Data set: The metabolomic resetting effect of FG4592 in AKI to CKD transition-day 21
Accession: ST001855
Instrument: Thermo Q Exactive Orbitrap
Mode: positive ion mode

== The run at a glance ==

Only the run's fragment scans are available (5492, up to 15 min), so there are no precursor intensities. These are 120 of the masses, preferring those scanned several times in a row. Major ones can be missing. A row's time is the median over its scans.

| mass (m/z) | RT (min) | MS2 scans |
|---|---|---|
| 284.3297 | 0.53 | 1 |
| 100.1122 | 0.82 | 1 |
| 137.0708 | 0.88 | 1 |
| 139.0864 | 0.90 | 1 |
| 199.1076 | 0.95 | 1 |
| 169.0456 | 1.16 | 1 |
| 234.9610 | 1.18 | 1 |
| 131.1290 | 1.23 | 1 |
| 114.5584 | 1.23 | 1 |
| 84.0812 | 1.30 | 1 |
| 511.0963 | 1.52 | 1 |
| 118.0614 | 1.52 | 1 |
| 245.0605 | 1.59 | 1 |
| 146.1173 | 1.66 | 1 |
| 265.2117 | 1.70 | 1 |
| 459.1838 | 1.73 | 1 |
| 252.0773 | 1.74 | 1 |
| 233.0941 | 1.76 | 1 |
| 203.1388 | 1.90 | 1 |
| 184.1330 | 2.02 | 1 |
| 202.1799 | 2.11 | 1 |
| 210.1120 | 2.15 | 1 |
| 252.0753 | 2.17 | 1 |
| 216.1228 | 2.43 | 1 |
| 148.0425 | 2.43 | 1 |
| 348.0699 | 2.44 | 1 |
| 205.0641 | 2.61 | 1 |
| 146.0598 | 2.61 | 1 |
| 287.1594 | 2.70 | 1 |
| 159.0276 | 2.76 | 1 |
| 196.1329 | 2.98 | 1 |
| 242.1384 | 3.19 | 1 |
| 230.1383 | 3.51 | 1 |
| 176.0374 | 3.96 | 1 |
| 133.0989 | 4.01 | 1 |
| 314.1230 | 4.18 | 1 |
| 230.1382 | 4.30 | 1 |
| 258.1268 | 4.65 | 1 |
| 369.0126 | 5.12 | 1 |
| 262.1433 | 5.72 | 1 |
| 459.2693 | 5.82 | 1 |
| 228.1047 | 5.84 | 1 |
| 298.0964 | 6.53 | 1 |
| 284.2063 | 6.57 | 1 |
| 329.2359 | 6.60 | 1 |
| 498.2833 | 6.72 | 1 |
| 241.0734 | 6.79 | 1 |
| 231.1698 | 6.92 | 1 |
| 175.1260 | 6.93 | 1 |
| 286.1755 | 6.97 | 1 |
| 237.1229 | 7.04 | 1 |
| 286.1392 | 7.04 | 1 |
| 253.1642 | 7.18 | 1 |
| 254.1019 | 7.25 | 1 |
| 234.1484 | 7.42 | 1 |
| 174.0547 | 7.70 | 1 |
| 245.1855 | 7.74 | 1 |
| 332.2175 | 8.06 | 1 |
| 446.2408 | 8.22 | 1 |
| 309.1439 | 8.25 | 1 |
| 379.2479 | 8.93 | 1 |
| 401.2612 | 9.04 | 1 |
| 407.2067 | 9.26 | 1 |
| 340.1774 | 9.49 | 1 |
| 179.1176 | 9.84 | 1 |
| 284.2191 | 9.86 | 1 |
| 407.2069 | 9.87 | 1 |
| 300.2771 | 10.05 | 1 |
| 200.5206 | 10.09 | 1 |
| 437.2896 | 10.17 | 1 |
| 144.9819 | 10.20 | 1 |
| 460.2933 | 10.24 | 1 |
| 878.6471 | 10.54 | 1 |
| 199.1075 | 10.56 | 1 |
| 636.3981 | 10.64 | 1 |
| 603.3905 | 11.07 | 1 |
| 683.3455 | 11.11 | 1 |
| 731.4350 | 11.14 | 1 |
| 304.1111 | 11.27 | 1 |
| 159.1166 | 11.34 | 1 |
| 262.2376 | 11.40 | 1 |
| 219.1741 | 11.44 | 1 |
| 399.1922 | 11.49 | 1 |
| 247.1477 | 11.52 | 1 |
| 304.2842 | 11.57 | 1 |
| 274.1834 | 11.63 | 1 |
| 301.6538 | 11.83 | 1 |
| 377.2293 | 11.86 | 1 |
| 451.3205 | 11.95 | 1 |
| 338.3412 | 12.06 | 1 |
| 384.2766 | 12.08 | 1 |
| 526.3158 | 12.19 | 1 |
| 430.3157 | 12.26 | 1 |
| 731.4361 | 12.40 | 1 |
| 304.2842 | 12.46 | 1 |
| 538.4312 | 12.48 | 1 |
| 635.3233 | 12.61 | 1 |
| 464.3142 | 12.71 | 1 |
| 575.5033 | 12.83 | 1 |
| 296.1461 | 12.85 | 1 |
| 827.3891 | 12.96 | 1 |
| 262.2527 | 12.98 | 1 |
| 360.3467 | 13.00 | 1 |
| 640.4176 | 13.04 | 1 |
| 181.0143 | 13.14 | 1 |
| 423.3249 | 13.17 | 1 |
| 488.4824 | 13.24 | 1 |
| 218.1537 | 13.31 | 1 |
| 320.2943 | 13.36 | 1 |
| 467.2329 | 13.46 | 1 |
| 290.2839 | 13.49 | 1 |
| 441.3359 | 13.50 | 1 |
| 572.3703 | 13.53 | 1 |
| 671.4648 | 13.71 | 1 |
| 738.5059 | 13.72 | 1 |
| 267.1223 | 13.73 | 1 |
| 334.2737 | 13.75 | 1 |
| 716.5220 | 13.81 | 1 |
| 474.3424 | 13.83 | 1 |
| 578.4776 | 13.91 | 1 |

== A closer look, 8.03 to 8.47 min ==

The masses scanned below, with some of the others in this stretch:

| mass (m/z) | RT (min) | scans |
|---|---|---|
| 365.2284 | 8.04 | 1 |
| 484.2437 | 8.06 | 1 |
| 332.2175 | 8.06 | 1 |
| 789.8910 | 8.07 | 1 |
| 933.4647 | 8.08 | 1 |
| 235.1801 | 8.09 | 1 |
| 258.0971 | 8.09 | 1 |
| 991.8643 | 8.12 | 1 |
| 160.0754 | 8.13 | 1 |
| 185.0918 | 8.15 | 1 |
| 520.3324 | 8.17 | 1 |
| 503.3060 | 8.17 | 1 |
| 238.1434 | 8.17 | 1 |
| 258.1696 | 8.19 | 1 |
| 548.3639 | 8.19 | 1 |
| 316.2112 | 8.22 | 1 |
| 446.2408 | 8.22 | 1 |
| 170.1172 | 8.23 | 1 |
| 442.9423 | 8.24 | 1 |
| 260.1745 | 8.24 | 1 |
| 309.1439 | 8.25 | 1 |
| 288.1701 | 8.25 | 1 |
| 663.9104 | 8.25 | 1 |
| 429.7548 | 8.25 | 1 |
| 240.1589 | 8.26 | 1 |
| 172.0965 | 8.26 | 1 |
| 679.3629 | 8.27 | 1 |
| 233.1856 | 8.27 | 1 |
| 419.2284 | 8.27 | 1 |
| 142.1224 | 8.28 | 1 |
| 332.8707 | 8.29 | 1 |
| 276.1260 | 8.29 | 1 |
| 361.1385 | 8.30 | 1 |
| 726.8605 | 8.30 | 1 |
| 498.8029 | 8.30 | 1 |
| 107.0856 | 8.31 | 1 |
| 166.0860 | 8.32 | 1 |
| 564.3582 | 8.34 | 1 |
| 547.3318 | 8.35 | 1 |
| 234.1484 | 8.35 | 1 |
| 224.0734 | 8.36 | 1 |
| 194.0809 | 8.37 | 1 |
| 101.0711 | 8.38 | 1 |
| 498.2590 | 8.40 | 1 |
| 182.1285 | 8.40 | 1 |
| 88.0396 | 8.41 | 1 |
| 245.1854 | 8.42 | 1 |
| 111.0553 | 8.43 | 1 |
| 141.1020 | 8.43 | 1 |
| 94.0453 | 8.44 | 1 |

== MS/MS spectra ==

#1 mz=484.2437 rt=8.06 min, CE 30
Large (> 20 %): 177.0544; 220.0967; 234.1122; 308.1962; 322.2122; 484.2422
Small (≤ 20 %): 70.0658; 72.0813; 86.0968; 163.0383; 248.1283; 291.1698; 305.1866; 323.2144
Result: Ion formula C26H34N3O6+; adduct and structure open.
Peak assignments:
70.0658 C4H8N+
72.0813 C4H10N+
86.0968 C5H12N+
163.0383 C7H5N3O2+•
177.0544 C10H9O3+
220.0967 C12H14NO3+
234.1122 C13H16NO3+
248.1283 C14H18NO3+
305.1866 C17H25N2O3+
322.2122 C17H28N3O3+
484.2422 precursor

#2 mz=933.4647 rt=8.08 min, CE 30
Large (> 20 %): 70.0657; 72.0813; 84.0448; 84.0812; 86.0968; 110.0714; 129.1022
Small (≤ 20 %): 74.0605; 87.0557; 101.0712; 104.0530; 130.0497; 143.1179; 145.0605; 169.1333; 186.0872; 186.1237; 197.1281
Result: Small ions: 143.1179 C7H15N2O+, 130.0497 C5H8NO3+, 129.1022 C6H13N2O+, 110.0714 C5H8N3+, 101.0712 C4H9N2O+, 87.0557 C3H7N2O+, 86.0968 C5H12N+, 84.0812 C5H10N+, 84.0448 C4H6NO+, 74.0605 C3H8NO+, 72.0813 C4H10N+, 70.0657 C4H8N+. Formula: undetermined. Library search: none. The spectrum may be mixed.

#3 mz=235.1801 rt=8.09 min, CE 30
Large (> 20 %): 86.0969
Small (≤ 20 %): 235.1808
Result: C14H23N2O+; most likely C14H22N2O as [M+H]+. No structure assigned.
Peak assignments:
86.0969 C5H12N+
235.1808 precursor

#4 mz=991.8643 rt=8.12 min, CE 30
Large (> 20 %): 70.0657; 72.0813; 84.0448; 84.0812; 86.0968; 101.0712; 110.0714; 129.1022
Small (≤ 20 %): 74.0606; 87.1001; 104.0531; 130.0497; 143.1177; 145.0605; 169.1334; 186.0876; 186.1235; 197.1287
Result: Small ions: 130.0497 C5H8NO3+, 129.1022 C6H13N2O+, 110.0714 C5H8N3+, 101.0712 C4H9N2O+, 86.0968 C5H12N+, 84.0812 C5H10N+, 84.0448 C4H6NO+, 74.0606 C3H8NO+, 72.0813 C4H10N+, 70.0657 C4H8N+. Formula: undetermined. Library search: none. The spectrum may be mixed.

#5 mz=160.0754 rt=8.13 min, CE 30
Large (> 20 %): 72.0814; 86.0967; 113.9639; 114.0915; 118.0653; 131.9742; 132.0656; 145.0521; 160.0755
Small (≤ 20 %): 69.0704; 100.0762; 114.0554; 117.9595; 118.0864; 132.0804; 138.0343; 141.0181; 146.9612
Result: C10H10NO+; most likely C10H9NO as [M+H]+. No structure assigned. The spectrum may be mixed.

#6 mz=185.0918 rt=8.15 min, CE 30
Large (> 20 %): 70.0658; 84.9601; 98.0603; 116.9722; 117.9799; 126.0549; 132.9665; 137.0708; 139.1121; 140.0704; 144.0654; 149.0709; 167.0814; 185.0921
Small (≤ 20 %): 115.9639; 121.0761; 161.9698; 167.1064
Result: Ion formula C8H13N2O3+; adduct and structure open.
Peak assignments:
70.0658 C4H8N+
98.0603 C5H8NO+ (loss of C3H5NO2)
121.0761 C7H9N2+ (loss of CH2O2 + H2O)
126.0549 C6H8NO2+ (loss of C2H5NO)
137.0708 C7H9N2O+ (loss of CH4O2)
140.0704 C7H10NO2+ (loss of CH3NO)
144.0654 C6H10NO3+ (loss of C2H3N)
149.0709 C8H9N2O+ (loss of 2 H2O)
167.0814 C8H11N2O2+ (loss of H2O)
185.0921 precursor

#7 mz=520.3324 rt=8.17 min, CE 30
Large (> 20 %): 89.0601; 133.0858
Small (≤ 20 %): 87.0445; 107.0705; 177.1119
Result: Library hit: undecaethylene glycol; C22H46O12; [M+NH4]+; OCCOCCOCCOCCOCCOCCOCCOCCOCCOCCOCCO.
Peak assignments:
87.0445 C4H7O2+
89.0601 C4H9O2+ from *CCOCCO
133.0858 C6H13O3+ from *CCOCCOCCO
177.1119 C8H17O4+ from *CCOCCOCCOCCO

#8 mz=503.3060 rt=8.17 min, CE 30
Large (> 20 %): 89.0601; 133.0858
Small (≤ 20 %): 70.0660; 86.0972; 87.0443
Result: Elutes with scan 7, and the two masses fit one molecule, C22H46O12, as [M+NH4]+ there and [M+H]+ here. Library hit: undecaethylene glycol; C22H46O12; [M+H]+; OCCOCCOCCOCCOCCOCCOCCOCCOCCOCCOCCO. Regioisomers cannot be ruled out by MS2.
Peak assignments:
87.0443 C4H7O2+
89.0601 C4H9O2+ from *CCOCCO
133.0858 C6H13O3+ from *CCOCCOCCO

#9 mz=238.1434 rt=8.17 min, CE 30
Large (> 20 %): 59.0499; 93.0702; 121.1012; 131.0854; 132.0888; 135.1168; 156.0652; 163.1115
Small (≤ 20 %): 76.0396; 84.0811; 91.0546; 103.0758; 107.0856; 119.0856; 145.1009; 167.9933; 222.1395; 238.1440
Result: Ion formula C13H20NO3+; adduct and structure open.
Peak assignments:
59.0499 C3H7O+
76.0396 C2H6NO2+
84.0811 C5H10N+
91.0546 C7H7+
93.0702 C7H9+
103.0758 C5H11O2+
107.0856 C8H11+
119.0856 C9H11+
121.1012 C9H13+
131.0854 C10H11+
135.1168 C10H15+
145.1009 C11H13+ (loss of C2H7NO3)
156.0652 C7H10NO3+ (loss of C6H10)
163.1115 C11H15O+ (loss of C2H5NO2)
238.1440 precursor

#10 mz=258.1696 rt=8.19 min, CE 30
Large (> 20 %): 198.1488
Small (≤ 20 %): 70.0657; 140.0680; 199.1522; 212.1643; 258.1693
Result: Ion formula C13H24NO4+; adduct and structure open. Class: Carboxylic acids and derivatives.
Peak assignments:
70.0657 C4H8N+
198.1488 C11H20NO2+ (loss of C2H4O2)
212.1643 C12H22NO2+ (loss of CH2O2)
258.1693 precursor

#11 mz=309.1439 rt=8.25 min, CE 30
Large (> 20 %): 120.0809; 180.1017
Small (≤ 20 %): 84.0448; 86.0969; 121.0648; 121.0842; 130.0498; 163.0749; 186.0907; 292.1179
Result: C15H21N2O5+; most likely C15H20N2O5 as [M+H]+. No structure assigned.
Possible structures for C15H20N2O5 [M+H]+ (probability):
COC(=O)C(Cc1ccccc1)NC(=O)CCC(N)C(=O)O (in silico) (23%)
other (77%)
Peak assignments:
84.0448 C4H6NO+
86.0969 C5H12N+
120.0809 C8H10N+
121.0648 C8H9O+
130.0498 C5H8NO3+
163.0749 C10H11O2+
180.1017 C10H14NO2+
292.1179 C15H18NO5+ (loss of NH3)

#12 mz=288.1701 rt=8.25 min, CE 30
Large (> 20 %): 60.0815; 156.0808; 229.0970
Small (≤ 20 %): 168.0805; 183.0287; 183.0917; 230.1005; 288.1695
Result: Tentative composition C16H22N3O2+.
Possible structures for C16H22N3O2 [M]+ (probability):
C[N+](C)(C)CC1NC(C(=O)O)Cc2c1[nH]c1ccccc21 (in silico) (20%)
other (80%)
Peak assignments:
60.0815 C3H10N+
156.0808 C11H10N+
168.0805 C12H10N+
183.0917 C12H11N2+
229.0970 C13H13N2O2+ (loss of C3H9N)
288.1695 precursor

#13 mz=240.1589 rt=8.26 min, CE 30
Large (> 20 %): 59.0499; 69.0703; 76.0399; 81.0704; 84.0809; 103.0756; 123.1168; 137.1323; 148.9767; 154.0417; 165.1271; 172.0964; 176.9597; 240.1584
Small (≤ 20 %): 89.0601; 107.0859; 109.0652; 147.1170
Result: C13H22NO3+; most likely C13H21NO3 as [M+H]+. No structure assigned.
Possible structures for C13H21NO3 [M+H]+ (probability):
CC(C)=CCCC(C)=CCC(=O)NCC(=O)O (in silico) (18%)
other (82%)
Peak assignments:
59.0499 C3H7O+
69.0703 C5H9+
76.0399 C2H6NO2+
81.0704 C6H9+
84.0809 C5H10N+
103.0756 C5H11O2+
107.0859 C8H11+
109.0652 C7H9O+
123.1168 C9H15+
137.1323 C10H17+
147.1170 C11H15+ (loss of C2H7NO3)
165.1271 C11H17O+ (loss of C2H5NO2)
172.0964 C8H14NO3+ (loss of C5H8)
240.1584 precursor

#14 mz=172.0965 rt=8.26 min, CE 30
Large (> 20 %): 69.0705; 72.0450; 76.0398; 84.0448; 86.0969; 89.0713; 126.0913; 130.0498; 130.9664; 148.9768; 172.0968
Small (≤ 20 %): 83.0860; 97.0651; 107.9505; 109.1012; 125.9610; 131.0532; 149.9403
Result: Ion formula C8H14NO3+; adduct and structure open. Class: Carboxylic acids and derivatives. Possibly formed in the source.
Peak assignments:
69.0705 C5H9+
72.0450 C3H6NO+
76.0398 C2H6NO2+ (loss of C6H8O)
83.0860 C6H11+ (loss of C2H3NO3)
84.0448 C4H6NO+ (loss of C4H8O2)
86.0969 C5H12N+ (loss of C3H2O3)
97.0651 C6H9O+ (loss of C2H5NO2)
126.0913 C7H12NO+ (loss of CH2O2)
130.0498 C5H8NO3+ (loss of C3H6)
172.0968 precursor

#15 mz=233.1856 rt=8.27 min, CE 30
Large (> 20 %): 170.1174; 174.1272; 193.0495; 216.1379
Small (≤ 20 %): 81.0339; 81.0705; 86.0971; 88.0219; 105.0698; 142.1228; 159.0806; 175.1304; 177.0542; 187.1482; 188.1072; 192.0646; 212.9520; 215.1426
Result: Small ions: 142.1228 C8H16NO+, 86.0971 C5H12N+. Formula: undetermined. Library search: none.

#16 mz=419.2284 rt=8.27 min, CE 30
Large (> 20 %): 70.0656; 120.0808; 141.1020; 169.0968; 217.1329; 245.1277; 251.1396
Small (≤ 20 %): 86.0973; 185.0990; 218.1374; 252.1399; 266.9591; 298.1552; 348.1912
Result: Tentative composition C21H31N4O5+.
Possible structures for C21H30N4O5 [M+H]+ (probability):
CC(N)C(=O)N1CCCC1C(=O)NC(Cc1ccccc1)C(=O)NCCCC(=O)O (in silico) (4%)
CCC(NC(=O)C1CCCN1C(=O)C(N)Cc1ccccc1)C(=O)NC(C)C(=O)O (in silico) (3%)
CC(C)C(NC(=O)C(Cc1ccccc1)NC(=O)C1CCCN1)C(=O)NCC(=O)O (in silico) (3%)
other (90%)
Peak assignments:
70.0656 C4H8N+
86.0973 C5H12N+
120.0808 C8H10N+
141.1020 C7H13N2O+
169.0968 C8H13N2O2+
251.1396 C13H19N2O3+
252.1399 C17H18NO+
298.1552 C17H20N3O2+

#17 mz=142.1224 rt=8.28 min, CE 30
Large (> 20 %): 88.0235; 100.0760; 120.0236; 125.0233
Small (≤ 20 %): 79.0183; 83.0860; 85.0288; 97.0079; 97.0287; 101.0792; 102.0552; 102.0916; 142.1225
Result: Ion formula C8H16NO+; adduct and structure open. The spectrum may be mixed.

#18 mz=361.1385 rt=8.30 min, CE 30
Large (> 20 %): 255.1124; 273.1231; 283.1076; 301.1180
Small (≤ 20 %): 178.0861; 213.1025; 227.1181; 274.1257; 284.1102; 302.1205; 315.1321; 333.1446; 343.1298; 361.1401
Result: C18H21N2O6+; most likely C18H20N2O6 as [M+H]+. No structure assigned.
Possible structures for C18H20N2O6 [M+H]+ (probability):
CC1=C(CCC(=O)O)C(=Cc2[nH]c(C=O)c(C)c2CCC(=O)O)NC1=O (in silico) (9%)
Cc1c(-c2[nH]c(C=O)c(CCC(=O)O)c2C)[nH]c(C=O)c1CCC(=O)O (in silico) (3%)
Cc1c(C=O)[nH]c(-c2[nH]c(C=O)c(C)c2CCC(=O)O)c1CCC(=O)O (in silico) (3%)
other (85%)
Peak assignments:
178.0861 C10H12NO2+
213.1025 C13H13N2O+
227.1181 C14H15N2O+
273.1231 C15H17N2O3+ (loss of C3H4O3)
283.1076 C16H15N2O3+ (loss of C2H6O3)
301.1180 C16H17N2O4+ (loss of C2H4O2)
333.1446 C17H21N2O5+ (loss of CO)
343.1298 C18H19N2O5+ (loss of H2O)
361.1401 precursor

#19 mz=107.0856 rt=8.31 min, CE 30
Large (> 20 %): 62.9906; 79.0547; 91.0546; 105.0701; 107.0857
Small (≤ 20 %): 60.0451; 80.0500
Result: Ion formula C8H11+; adduct and structure open.

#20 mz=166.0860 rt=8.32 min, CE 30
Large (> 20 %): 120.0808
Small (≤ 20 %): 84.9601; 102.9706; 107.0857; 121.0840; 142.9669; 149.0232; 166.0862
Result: Ion formula C9H12NO2+; adduct and structure open. Possibly formed in the source.
Peak assignments:
107.0857 C8H11+ (loss of CHNO2)
120.0808 C8H10N+ (loss of CH2O2)
166.0862 precursor

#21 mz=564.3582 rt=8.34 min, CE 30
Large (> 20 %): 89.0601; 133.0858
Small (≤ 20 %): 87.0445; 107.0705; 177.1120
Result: [M+NH4]+ of C24H50O13. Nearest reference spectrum dodecaethylene glycol, OCCOCCOCCOCCOCCOCCOCCOCCOCCOCCOCCOCCO; the fit is partial, so an isomer is as likely. (Organooxygen compounds).
Peak assignments:
87.0445 C4H7O2+
89.0601 C4H9O2+
133.0858 C6H13O3+
177.1120 C8H17O4+

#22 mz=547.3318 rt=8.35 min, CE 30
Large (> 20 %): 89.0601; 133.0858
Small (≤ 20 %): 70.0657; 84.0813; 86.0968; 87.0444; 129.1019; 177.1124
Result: Comes out with scan 21, and together they fit one molecule, C24H50O13, as [M+NH4]+ there and [M+H]+ here. Likely dodecaethylene glycol, OCCOCCOCCOCCOCCOCCOCCOCCOCCOCCOCCOCCO (C24H50O13, [M+H]+). Class: Organooxygen compounds.
Possible structures for C24H50O13 [M+H]+ (probability):
dodecaethylene glycol, OCCOCCOCCOCCOCCOCCOCCOCCOCCOCCOCCOCCO (82%)
other (18%)
Peak assignments:
87.0444 C4H7O2+
89.0601 C4H9O2+ from *CCOCCO
133.0858 C6H13O3+ from *CCOCCOCCO
177.1124 C8H17O4+ from *CCOCCOCCOCCO

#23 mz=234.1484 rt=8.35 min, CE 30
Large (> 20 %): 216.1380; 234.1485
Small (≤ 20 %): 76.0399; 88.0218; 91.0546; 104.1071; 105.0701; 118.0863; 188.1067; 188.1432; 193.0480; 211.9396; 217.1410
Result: Ion formula C14H20NO2+; adduct and structure open.
Peak assignments:
76.0399 C2H6NO2+
91.0546 C7H7+
104.1071 C5H14NO+
105.0701 C8H9+
118.0863 C5H12NO2+
188.1067 C12H14NO+ (loss of C2H6O)
188.1432 C13H18N+ (loss of CH2O2)
216.1380 C14H18NO+ (loss of H2O)
234.1485 precursor

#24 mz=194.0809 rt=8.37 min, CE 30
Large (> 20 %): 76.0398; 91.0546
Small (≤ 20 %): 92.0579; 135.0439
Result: Ion formula C10H12NO3+; adduct and structure open. Class: Carboxylic acids and derivatives.
Peak assignments:
76.0398 C2H6NO2+
91.0546 C7H7+
135.0439 C8H7O2+ (loss of C2H5NO)

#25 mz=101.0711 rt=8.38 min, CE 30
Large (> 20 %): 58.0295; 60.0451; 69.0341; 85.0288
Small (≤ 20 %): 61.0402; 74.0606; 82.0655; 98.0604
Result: Ion formula C4H9N2O+; adduct and structure open.
Peak assignments:
58.0295 C2H4NO+ (loss of C2H5N)
60.0451 C2H6NO+ (loss of C2H3N)
74.0606 C3H8NO+ (loss of HCN)

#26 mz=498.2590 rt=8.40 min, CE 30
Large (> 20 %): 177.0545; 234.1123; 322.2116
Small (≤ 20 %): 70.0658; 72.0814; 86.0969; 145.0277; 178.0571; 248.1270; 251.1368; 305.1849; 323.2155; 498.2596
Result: Level 2: Di-feruloyl-spermidine | C27H35N3O6 | [M+H]+ | COc1cc(C=CC(=O)NCCCCNCCCNC(=O)C=Cc2ccc(O)c(OC)c2)ccc1O No standard was run, so an isomer is possible.
Peak assignments:
177.0545 C10H9O3+ feruloyl acylium
234.1123 C13H16NO3+ from *CCCNC(=O)C=Cc1ccc(O)c(OC)c1
498.2596 precursor

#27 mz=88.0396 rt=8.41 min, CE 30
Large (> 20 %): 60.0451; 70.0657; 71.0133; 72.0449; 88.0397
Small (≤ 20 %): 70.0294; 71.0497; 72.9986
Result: C3H6NO2+; most likely C3H5NO2 as [M+H]+. No structure assigned. This scan alone may not settle the call. The spectrum may be mixed.
Possible structures for C3H5NO2 [M+H]+ (probability):
Dehydroalanine, C=C(N)C(=O)O (21%)
2-Oxazolidinone, O=C1NCCO1 (15%)
Pyruvamide, CC(=O)C(N)=O (10%)
2-iminiopropanoate, CC(=N)C(=O)O (5%)
3-hydroxy-3-methylaziridin-2-one, CC1(O)NC1=O (3%)
other (46%)
Peak assignments:
60.0451 C2H6NO+ (loss of CO)
70.0294 C3H4NO+ (loss of H2O)
71.0133 C3H3O2+ (loss of NH3)
88.0397 precursor

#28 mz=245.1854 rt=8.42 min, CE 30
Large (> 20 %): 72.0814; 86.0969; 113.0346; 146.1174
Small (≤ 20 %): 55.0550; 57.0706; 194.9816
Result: C12H25N2O3+; most likely C12H24N2O3 as [M+H]+. No structure assigned. Class: Carboxylic acids and derivatives.
Peak assignments:
55.0550 C4H7+
57.0706 C4H9+
72.0814 C4H10N+
86.0969 C5H12N+
113.0346 C4H5N2O2+
146.1174 C7H16NO2+ (loss of C5H9NO)

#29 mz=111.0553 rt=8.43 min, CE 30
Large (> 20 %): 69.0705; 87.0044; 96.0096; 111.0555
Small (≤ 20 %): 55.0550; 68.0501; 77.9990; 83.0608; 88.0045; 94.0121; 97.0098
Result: Tentative composition C5H7N2O+. This spectrum alone may not be enough to confirm it. Much of the strong signal is not assigned to this ion. The spectrum may be mixed.

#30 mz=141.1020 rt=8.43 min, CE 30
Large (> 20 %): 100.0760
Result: Ion formula C7H13N2O+; adduct and structure open.
Peak assignments:
100.0760 C5H10NO+ (loss of C2H3N)

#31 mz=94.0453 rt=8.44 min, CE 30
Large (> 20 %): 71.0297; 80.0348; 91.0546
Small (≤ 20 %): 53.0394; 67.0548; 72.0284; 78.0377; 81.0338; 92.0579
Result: Formula: undetermined. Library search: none.

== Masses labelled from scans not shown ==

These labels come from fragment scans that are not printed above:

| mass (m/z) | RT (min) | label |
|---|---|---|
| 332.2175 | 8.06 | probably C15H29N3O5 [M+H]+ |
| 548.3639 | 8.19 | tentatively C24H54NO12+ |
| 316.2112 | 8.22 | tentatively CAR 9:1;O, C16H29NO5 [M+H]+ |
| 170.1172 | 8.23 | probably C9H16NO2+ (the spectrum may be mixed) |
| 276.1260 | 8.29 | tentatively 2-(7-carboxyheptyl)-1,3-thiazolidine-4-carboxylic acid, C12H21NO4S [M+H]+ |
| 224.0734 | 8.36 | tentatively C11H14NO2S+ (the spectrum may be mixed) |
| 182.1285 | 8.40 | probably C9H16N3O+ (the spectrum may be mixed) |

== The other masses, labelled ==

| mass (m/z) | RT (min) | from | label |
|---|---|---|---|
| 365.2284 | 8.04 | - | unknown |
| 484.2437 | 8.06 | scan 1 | C26H34N3O6+ |
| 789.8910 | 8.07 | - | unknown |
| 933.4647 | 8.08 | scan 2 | unknown |
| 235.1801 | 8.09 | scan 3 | probably C14H22N2O [M+H]+ |
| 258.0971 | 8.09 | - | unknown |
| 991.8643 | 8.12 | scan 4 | unknown |
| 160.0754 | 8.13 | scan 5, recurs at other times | probably C10H9NO [M+H]+ (the spectrum may be mixed) (perhaps background, or a peak's tail) |
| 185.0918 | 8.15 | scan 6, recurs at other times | C8H13N2O3+ (perhaps background, or a peak's tail) |
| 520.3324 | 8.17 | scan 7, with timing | probably [M+NH4]+ of the molecule that gives 503.3060 (putatively undecaethylene glycol), usually a lab contaminant |
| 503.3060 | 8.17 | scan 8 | putatively undecaethylene glycol, C22H46O12 [M+H]+, usually a lab contaminant |
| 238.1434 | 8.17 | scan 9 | C13H20NO3+ |
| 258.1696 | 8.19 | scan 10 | C13H24NO4+ |
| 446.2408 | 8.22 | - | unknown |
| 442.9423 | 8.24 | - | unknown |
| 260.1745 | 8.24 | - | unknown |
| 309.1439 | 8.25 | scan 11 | probably C15H20N2O5 [M+H]+ |
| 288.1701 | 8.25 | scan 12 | tentatively C16H22N3O2+ |
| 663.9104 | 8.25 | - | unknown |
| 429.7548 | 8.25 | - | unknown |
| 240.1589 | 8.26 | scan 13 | probably C13H21NO3 [M+H]+ |
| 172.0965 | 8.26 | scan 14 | C8H14NO3+ |
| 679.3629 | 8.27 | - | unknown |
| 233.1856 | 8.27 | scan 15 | unknown |
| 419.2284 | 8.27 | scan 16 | tentatively C21H31N4O5+ |
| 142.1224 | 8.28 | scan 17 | probably C8H16NO+ (the spectrum may be mixed) |
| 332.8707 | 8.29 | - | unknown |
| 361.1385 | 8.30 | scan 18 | probably C18H20N2O6 [M+H]+ |
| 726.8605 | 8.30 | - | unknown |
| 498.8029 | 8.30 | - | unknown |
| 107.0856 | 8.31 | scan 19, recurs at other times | probably C8H11+ (perhaps background, or a peak's tail) |
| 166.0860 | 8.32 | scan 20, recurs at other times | C9H12NO2+ (perhaps background, or a peak's tail) |
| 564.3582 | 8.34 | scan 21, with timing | probably [M+NH4]+ of the molecule that gives 547.3318 (likely dodecaethylene glycol), usually a lab contaminant |
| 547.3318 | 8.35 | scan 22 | likely dodecaethylene glycol, C24H50O13 [M+H]+, usually a lab contaminant |
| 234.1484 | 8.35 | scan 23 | C14H20NO2+ |
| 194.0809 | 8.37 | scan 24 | C10H12NO3+ |
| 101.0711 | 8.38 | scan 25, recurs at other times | C4H9N2O+ (perhaps background, or a peak's tail) |
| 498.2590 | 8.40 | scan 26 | putatively Di-feruloyl-spermidine, C27H35N3O6 [M+H]+ |
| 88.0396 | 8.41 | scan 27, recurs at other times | probably C3H5NO2 [M+H]+ (the spectrum may be mixed) (perhaps background, or a peak's tail) |
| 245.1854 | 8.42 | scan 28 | probably C12H24N2O3 [M+H]+ |
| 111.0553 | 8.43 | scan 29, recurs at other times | tentatively C5H7N2O+ (the spectrum may be mixed) (perhaps background, or a peak's tail) |
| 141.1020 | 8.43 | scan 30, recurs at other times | C7H13N2O+ (perhaps background, or a peak's tail) |
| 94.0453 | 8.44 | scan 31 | unknown |

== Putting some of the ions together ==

- At 8.17 min, 2 masses probably come from one molecule, putatively undecaethylene glycol (C22H46O12), usually a lab contaminant: 503.3060 [M+H]+ and 520.3324 [M+NH4]+.
- At 8.35 min, 2 masses probably come from one molecule, likely dodecaethylene glycol (C24H50O13), usually a lab contaminant: 547.3318 [M+H]+ and 564.3582 [M+NH4]+.